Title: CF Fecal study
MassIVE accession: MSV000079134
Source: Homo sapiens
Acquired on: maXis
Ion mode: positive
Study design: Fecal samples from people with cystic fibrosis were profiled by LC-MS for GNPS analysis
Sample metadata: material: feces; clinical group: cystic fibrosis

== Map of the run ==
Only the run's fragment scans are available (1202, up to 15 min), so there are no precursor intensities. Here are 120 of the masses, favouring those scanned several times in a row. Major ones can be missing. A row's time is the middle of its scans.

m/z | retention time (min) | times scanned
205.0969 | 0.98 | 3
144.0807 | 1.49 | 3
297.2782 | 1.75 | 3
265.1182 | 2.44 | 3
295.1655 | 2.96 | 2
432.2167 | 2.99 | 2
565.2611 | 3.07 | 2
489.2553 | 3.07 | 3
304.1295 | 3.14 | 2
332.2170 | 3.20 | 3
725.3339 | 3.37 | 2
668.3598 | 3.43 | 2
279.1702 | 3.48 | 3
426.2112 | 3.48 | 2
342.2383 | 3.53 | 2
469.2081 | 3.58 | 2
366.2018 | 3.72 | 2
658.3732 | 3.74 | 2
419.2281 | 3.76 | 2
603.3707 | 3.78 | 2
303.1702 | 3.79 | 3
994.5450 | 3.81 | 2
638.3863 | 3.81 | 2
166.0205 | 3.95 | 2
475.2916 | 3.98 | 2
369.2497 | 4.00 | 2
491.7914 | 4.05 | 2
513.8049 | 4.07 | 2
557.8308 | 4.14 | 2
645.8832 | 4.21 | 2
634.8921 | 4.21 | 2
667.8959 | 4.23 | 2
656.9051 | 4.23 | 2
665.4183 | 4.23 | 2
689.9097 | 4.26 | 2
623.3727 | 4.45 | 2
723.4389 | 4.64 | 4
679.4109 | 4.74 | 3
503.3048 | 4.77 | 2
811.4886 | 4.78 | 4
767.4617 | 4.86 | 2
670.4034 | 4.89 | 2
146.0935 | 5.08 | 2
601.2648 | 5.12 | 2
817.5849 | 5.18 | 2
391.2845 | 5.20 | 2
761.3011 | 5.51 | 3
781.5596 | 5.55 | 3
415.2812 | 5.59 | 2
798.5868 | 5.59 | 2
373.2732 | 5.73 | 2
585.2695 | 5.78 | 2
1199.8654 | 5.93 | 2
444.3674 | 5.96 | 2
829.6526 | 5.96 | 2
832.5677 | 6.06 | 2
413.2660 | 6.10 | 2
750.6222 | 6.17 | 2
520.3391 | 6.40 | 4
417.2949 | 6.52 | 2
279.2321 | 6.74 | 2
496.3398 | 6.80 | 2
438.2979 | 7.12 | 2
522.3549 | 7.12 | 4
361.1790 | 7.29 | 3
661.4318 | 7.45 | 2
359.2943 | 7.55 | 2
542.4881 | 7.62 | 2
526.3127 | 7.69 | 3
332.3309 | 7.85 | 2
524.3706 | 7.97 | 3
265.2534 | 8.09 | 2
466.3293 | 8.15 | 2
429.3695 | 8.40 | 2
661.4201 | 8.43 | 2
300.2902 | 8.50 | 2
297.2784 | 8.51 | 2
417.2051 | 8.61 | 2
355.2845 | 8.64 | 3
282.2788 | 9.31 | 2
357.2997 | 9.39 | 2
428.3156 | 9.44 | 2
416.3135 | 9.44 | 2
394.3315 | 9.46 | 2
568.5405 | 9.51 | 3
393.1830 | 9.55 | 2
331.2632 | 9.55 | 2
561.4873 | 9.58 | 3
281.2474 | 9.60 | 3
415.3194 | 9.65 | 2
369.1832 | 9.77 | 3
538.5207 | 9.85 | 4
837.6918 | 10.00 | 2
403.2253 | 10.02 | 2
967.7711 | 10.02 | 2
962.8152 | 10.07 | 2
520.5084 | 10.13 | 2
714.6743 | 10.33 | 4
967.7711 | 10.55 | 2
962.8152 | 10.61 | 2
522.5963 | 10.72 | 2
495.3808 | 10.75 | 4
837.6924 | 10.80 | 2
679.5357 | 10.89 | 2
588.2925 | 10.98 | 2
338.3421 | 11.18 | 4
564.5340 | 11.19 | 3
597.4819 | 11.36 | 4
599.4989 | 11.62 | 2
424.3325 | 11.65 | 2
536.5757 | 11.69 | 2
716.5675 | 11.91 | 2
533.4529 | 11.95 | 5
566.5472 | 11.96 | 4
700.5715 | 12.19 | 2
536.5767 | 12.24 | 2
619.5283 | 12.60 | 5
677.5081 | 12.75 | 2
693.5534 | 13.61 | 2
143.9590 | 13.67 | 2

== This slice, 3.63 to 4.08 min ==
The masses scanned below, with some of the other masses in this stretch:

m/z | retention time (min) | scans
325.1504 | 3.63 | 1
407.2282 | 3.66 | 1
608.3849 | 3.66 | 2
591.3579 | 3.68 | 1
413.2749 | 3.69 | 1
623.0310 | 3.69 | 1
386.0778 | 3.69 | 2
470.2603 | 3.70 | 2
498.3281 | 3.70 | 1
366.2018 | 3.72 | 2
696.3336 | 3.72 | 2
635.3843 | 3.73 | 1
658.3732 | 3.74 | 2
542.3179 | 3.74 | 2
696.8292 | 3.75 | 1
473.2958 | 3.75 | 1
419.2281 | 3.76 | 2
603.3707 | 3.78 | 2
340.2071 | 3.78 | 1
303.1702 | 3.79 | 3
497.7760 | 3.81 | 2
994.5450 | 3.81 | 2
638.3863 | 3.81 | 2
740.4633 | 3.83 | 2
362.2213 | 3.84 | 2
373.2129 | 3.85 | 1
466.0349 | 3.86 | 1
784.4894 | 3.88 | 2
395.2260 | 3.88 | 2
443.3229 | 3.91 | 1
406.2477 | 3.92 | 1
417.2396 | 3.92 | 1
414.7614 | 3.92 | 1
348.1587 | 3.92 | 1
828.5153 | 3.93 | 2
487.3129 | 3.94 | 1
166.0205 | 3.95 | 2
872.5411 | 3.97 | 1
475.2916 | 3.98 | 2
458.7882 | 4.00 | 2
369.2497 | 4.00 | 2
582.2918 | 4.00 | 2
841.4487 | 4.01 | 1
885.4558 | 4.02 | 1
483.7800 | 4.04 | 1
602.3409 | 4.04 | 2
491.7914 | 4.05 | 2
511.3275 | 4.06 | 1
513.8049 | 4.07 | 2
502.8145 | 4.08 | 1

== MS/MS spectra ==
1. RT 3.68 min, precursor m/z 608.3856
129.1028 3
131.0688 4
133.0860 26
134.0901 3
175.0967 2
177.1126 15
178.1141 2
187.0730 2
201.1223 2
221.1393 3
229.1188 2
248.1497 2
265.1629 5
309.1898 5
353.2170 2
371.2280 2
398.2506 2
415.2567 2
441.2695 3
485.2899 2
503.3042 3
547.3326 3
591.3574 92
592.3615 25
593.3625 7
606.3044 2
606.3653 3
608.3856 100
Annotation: Neutral losses: NH3 to 591.3574. Likely HO-PEG13-OH, OCCOCCOCCOCCOCCOCCOCCOCCOCCOCCOCCOCCOCCO (C26H54O14, [M+NH4]+).
Candidates for C26H54O14 [M+NH4]+, with the chance of each: 73% HO-PEG13-OH, OCCOCCOCCOCCOCCOCCOCCOCCOCCOCCOCCOCCOCCO | 27% not listed

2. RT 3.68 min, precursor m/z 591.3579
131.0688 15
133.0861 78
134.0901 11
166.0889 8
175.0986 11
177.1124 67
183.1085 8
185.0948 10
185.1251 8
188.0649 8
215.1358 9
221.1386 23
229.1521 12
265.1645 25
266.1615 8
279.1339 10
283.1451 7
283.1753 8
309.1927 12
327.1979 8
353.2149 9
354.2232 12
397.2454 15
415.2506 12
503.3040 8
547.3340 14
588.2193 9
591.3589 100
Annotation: Elutes with scan 1, and the two masses fit one molecule, C26H54O14, as [M+NH4]+ there and [M+H]+ here. Fragments: 265.1645 C12H25O6+, 177.1124 C8H17O4+, 133.0861 C6H13O3+. Likely HO-PEG13-OH, OCCOCCOCCOCCOCCOCCOCCOCCOCCOCCOCCOCCOCCO (C26H54O14, [M+H]+). Class: Organooxygen compounds.
Candidates for C26H54O14 [M+H]+, with the chance of each: 85% HO-PEG13-OH, OCCOCCOCCOCCOCCOCCOCCOCCOCCOCCOCCOCCOCCO | 15% not listed

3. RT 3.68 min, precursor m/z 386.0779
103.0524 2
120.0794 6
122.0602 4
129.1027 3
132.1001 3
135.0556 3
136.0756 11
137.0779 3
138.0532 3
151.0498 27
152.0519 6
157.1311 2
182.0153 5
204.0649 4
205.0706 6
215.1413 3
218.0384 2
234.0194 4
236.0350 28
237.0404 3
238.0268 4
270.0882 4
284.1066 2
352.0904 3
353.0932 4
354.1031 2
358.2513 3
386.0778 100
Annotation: Likely formula C16H14F3N3O3S ([M+H]+, ion C16H15F3N3O3S+). Class: Benzimidazoles.
Candidates for C16H14F3N3O3S [M+H]+, with the chance of each: 15% Cc1c(OCC(F)(F)F)ccnc1CS(=O)c1nc2ccc(O)cc2[nH]1 | 8% Cc1c(OCC(F)(F)F)ccnc1CSc1nc2c(O)cc(O)cc2[nH]1 (in silico) | 77% not listed

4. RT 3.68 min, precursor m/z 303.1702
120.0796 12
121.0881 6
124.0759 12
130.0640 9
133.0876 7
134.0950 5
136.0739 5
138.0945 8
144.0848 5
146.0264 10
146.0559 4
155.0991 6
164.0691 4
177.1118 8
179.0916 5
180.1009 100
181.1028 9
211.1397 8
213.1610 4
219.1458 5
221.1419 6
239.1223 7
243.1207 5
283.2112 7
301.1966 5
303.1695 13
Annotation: Likely formula C17H22N2O3 ([M+H]+, ion C17H23N2O3+).

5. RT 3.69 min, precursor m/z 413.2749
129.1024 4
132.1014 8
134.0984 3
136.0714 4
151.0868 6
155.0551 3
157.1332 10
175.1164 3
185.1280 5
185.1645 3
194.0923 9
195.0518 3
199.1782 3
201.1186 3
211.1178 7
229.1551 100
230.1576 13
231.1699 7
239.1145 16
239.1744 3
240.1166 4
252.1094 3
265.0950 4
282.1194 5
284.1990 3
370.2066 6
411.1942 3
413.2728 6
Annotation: Fragment formulas: 239.1145 C10H15N4O3+, 229.1551 C11H21N2O3+, 157.1332 C8H17N2O+. Likely formula C20H36N4O5 ([M+H]+, ion C20H37N4O5+). Class: Polypeptides.
Candidates for C20H36N4O5 [M+H]+, with the chance of each: 5% CCC(C)C(NC(=O)C1CCCN1C(=O)C(NC(=O)C(C)N)C(C)CC)C(=O)O (in silico) | 4% CCC(C)C(NC(=O)C(C)N)C(=O)N1CCCC1C(=O)NC(CC(C)C)C(=O)O (in silico) | 3% CCC(C)C(N)C(=O)NC(C)C(=O)N1CCCC1C(=O)NC(C(=O)O)C(C)CC (in silico) | 88% not listed

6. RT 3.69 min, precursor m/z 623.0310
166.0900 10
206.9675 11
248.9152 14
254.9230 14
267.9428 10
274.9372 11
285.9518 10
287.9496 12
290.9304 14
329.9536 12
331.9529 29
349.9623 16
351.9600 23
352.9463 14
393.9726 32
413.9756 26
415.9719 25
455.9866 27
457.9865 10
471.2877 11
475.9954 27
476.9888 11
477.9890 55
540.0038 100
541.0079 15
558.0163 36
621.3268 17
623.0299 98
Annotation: Unknown.

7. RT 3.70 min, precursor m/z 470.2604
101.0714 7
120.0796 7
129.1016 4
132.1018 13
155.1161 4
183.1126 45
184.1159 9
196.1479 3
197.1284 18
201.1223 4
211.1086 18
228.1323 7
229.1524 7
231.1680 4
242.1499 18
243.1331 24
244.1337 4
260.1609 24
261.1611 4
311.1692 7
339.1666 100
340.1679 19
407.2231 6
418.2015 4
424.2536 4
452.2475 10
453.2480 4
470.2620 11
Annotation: Likely formula C21H35N5O7 ([M+H]+, ion C21H36N5O7+). Class: Polypeptides.
Candidates for C21H35N5O7 [M+H]+, with the chance of each: 12% CC(C)CC(NC(=O)C(CCC(N)=O)NC(=O)C(NC(=O)C1CCC(=O)N1)C(C)C)C(=O)O (in silico) | 7% CCC(C)C(NC(=O)C(CCC(N)=O)NC(=O)C(NC(=O)C1CCC(=O)N1)C(C)C)C(=O)O (in silico) | 81% not listed

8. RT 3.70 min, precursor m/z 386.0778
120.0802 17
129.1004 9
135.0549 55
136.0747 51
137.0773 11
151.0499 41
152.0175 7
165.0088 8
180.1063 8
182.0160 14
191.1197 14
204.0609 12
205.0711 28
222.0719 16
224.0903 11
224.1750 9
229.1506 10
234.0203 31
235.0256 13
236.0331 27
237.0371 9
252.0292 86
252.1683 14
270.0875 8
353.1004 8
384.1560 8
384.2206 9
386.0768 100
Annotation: Tentatively Cc1c(OCC(F)(F)F)ccnc1CS(=O)c1nc2ccc(O)cc2[nH]1 (C16H14F3N3O3S, [M+H]+). Class: Benzimidazoles.
Candidates for C16H14F3N3O3S [M+H]+, with the chance of each: 64% Cc1c(OCC(F)(F)F)ccnc1CS(=O)c1nc2ccc(O)cc2[nH]1 | 36% not listed

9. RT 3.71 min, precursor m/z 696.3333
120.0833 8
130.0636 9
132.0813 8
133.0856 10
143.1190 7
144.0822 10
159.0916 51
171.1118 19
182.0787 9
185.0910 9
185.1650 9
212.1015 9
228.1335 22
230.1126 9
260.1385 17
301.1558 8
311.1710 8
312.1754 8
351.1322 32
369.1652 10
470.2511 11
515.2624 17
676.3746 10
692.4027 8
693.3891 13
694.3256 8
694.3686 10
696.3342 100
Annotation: Ion formula probably C34H46N7O9+.
Candidates for C34H45N7O9 [M+H]+, with the chance of each: 21% CC(NC(=O)C(N)C(C)C)C(=O)NCC(=O)NC(C(=O)NC(Cc1c[nH]c2ccccc12)C(=O)NC(Cc1ccc(O)cc1)C(=O)O)C(C)O | 5% CC(C)C(NC(=O)C(Cc1ccc(O)cc1)NC(=O)C(Cc1c[nH]c2ccccc12)NC(=O)C(N)C(C)O)C(=O)NC(CCC(N)=O)C(=O)O | 74% not listed

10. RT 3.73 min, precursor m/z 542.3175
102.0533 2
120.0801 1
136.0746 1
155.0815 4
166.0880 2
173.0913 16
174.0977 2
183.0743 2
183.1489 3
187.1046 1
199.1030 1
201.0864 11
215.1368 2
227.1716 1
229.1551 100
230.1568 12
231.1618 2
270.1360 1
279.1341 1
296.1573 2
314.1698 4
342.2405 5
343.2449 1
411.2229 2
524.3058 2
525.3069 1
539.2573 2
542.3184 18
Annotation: Likely formula C25H43N5O8 ([M+H]+, ion C25H44N5O8+). Class: Polypeptides.

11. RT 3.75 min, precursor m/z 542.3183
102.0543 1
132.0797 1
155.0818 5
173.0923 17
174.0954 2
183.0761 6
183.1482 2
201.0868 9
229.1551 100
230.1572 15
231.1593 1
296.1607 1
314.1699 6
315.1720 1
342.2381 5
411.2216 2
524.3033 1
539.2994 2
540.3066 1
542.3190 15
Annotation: Fragments: 229.1551 C11H21N2O3+, 173.0923 C7H13N2O3+. Likely formula C25H43N5O8 ([M+H]+, ion C25H44N5O8+). Class: Polypeptides.

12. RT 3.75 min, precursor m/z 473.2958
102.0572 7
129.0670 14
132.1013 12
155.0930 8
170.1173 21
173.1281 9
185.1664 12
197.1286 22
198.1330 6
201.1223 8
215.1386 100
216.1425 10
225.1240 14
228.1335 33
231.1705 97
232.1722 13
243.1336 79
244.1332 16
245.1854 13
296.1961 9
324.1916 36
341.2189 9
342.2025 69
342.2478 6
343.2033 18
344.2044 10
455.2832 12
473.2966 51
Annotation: Fragment formulas: 342.2025 C16H28N3O5+, 243.1336 C11H19N2O4+, 231.1705 C11H23N2O3+, 215.1386 C10H19N2O3+. Likely formula C22H40N4O7 ([M+H]+, ion C22H41N4O7+).

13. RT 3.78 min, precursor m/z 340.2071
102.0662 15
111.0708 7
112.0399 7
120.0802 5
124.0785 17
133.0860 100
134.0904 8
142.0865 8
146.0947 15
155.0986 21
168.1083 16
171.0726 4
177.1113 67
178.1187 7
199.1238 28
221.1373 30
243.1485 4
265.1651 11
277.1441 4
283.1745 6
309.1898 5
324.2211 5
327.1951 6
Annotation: Small ions: 142.0865 C7H12NO2+, 112.0399 C5H6NO2+.

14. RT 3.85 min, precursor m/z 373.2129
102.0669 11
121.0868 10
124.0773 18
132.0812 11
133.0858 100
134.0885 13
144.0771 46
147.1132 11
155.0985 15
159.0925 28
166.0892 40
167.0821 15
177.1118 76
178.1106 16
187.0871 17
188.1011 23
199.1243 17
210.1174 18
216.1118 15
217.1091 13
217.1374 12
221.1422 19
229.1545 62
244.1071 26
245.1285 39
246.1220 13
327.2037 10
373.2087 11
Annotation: Peaks explained: 245.1285 C14H17N2O2+, 229.1545 C11H21N2O3+, 159.0925 C10H11N2+. Ion formula probably C21H29N2O4+.

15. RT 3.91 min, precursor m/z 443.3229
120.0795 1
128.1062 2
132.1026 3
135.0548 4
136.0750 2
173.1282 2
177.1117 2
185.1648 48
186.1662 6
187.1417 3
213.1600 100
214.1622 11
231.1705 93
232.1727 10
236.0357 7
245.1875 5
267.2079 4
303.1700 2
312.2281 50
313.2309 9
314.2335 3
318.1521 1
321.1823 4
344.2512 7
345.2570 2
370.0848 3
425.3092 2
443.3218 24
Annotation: Peaks explained: 312.2281 C16H30N3O3+, 231.1705 C11H23N2O3+, 213.1600 C11H21N2O2+, 185.1648 C10H21N2O+. Likely formula C22H42N4O5 ([M+H]+, ion C22H43N4O5+).

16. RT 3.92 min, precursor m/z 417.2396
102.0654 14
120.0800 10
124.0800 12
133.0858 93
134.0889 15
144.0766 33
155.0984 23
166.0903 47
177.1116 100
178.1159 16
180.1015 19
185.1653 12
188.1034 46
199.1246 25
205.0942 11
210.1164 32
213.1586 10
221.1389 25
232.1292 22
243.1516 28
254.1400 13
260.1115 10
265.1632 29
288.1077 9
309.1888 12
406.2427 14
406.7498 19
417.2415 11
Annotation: Small ions: 120.0800 C8H10N+, 102.0654 C3H8N3O+.

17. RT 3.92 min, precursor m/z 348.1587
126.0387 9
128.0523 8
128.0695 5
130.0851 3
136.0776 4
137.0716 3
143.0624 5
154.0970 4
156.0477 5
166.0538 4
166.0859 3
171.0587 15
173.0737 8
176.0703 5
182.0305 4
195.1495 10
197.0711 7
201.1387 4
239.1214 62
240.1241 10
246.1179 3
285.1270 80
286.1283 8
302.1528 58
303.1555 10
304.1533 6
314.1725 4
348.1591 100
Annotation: Neutral losses: CH2O2 to 302.1528. Candidate ion formulas, none certain: C14H26N3O5S+ 0.31.

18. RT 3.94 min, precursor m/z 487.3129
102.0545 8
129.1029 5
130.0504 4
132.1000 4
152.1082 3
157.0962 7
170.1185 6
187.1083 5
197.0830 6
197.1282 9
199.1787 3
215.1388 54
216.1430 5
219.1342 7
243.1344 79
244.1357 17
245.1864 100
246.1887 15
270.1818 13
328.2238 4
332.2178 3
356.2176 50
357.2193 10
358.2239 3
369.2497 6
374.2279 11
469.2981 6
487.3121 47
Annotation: Likely formula C23H42N4O7 ([M+H]+, ion C23H43N4O7+).

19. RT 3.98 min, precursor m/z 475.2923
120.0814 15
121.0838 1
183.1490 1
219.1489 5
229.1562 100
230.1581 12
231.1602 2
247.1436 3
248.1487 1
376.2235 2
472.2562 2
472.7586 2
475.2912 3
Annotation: Composition C25H39N4O5+; not identified further.

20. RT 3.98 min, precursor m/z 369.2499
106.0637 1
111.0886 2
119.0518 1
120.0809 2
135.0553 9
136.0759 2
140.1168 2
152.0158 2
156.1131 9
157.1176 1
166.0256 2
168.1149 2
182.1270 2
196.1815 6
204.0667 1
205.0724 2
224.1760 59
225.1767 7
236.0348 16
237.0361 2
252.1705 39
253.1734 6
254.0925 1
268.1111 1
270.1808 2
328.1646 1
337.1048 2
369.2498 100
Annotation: Candidate ion formulas, none certain: C18H33N4O4+ 0.10.

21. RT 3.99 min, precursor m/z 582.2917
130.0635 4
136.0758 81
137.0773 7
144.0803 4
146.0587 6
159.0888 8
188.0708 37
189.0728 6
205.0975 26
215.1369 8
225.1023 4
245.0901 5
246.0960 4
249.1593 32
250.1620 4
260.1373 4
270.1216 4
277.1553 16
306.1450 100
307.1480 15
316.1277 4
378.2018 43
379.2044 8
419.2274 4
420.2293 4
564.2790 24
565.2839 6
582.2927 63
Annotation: Assigned ions: 306.1450 C15H20N3O4+, 136.0758 C8H10NO+. Likely formula C30H39N5O7 ([M+H]+, ion C30H40N5O7+). Class: Polypeptides.
Candidates for C30H39N5O7 [M+H]+, with the chance of each: 9% CCC(C)C(NC(=O)C(N)Cc1ccc(O)cc1)C(=O)NC(C(=O)NC(Cc1c[nH]c2ccccc12)C(=O)O)C(C)O (in silico) | 6% CC(C)CC(NC(=O)C(N)Cc1ccc(O)cc1)C(=O)NC(C(=O)NC(Cc1c[nH]c2ccccc12)C(=O)O)C(C)O (in silico) | 85% not listed

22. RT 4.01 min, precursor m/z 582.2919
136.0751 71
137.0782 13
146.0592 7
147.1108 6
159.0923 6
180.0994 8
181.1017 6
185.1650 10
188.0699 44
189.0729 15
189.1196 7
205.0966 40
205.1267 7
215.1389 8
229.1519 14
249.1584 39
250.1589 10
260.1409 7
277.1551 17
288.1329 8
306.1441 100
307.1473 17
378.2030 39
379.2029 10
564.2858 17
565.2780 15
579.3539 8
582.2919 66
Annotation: Likely formula C30H39N5O7 ([M+H]+, ion C30H40N5O7+). Class: Polypeptides.
Candidates for C30H39N5O7 [M+H]+, with the chance of each: 9% CCC(C)C(NC(=O)C(N)Cc1ccc(O)cc1)C(=O)NC(C(=O)NC(Cc1c[nH]c2ccccc12)C(=O)O)C(C)O (in silico) | 6% CC(C)CC(NC(=O)C(N)Cc1ccc(O)cc1)C(=O)NC(C(=O)NC(Cc1c[nH]c2ccccc12)C(=O)O)C(C)O (in silico) | 85% not listed

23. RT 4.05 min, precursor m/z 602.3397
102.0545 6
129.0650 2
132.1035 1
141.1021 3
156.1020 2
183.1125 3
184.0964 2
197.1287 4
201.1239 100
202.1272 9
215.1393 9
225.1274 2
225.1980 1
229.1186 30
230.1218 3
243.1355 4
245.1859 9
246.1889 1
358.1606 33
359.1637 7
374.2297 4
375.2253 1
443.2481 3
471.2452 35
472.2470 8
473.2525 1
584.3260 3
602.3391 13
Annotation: [M+H]+ of C27H47N5O10; a weak lead is CCC(C)C(N)C(=O)NC(CC(=O)O)C(=O)NC(CCC(=O)O)C(=O)NC(C(=O)NC(CC(C)C)C(=O)O)C(C)CC or something close to it.

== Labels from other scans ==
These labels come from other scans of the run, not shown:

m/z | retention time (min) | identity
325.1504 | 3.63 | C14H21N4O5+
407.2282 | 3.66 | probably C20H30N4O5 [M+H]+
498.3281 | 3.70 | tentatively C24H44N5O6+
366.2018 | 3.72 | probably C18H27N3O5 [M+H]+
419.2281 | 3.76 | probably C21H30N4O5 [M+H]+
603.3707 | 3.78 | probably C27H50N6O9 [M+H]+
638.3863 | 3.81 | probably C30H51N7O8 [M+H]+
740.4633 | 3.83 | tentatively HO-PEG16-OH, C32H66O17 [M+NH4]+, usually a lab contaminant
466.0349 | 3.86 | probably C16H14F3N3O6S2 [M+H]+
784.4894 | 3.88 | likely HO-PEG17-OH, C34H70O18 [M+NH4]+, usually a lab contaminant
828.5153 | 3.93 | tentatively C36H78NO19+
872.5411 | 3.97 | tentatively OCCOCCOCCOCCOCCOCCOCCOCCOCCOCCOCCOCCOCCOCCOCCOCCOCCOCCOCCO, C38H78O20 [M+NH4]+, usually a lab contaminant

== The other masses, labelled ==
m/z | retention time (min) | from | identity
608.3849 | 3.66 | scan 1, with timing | probably [M+NH4]+ of the molecule that gives 591.3579 (likely HO-PEG13-OH), usually a lab contaminant
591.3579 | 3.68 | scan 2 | likely HO-PEG13-OH, C26H54O14 [M+H]+, usually a lab contaminant
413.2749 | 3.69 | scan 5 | probably C20H36N4O5 [M+H]+
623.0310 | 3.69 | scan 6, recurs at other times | unknown (perhaps background, or a peak's tail)
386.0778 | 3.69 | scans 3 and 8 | tentatively Cc1c(OCC(F)(F)F)ccnc1CS(=O)c1nc2ccc(O)cc2[nH]1, C16H14F3N3O3S [M+H]+
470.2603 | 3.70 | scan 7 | probably C21H35N5O7 [M+H]+
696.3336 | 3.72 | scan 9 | tentatively C34H46N7O9+
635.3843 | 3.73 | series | likely a PEG-type polymer or detergent, one of a series 44.026 Da apart in neutral mass
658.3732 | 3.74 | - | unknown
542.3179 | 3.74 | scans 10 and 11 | probably C25H43N5O8 [M+H]+
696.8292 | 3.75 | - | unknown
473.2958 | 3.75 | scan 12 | probably C22H40N4O7 [M+H]+
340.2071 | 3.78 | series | likely a PEG-type polymer or detergent, one of a series 44.026 Da apart in neutral mass
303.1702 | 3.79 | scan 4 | probably C17H22N2O3 [M+H]+
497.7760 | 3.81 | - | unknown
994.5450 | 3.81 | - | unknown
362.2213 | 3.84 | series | likely a PEG-type polymer or detergent, one of a series 44.026 Da apart in neutral mass
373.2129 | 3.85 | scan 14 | tentatively C21H29N2O4+
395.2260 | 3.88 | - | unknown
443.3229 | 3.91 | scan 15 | probably C22H42N4O5 [M+H]+
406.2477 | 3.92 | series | likely a PEG-type polymer or detergent, one of a series 44.026 Da apart in neutral mass
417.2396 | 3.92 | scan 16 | unknown
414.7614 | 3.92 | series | likely a PEG-type polymer or detergent, one of a series 44.026 Da apart in neutral mass
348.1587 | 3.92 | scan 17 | unknown
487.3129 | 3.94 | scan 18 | probably C23H42N4O7 [M+H]+
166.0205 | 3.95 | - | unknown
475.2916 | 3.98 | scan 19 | C25H39N4O5+
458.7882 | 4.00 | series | likely a PEG-type polymer or detergent, one of a series 44.026 Da apart in neutral mass
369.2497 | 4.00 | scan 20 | unknown
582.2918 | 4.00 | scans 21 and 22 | probably C30H39N5O7 [M+H]+
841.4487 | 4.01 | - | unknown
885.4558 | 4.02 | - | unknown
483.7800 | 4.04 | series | likely a PEG-type polymer or detergent, one of a series 44.026 Da apart in neutral mass
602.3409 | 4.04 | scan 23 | tentatively CCC(C)C(N)C(=O)NC(CC(=O)O)C(=O)NC(CCC(=O)O)C(=O)NC(C(=O)NC(CC(C)C)C(=O)O)C(C)CC or an isomer, C27H47N5O10 [M+H]+
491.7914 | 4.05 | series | likely a PEG-type polymer or detergent, one of a series 44.026 Da apart in neutral mass
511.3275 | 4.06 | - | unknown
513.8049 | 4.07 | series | likely a PEG-type polymer or detergent, one of a series 44.026 Da apart in neutral mass
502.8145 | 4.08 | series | likely a PEG-type polymer or detergent, one of a series 44.026 Da apart in neutral mass

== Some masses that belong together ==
- At 3.68 min, 2 masses probably come from one molecule, likely HO-PEG13-OH (C26H54O14), usually a lab contaminant: 591.3579 [M+H]+ and 608.3849 [M+NH4]+.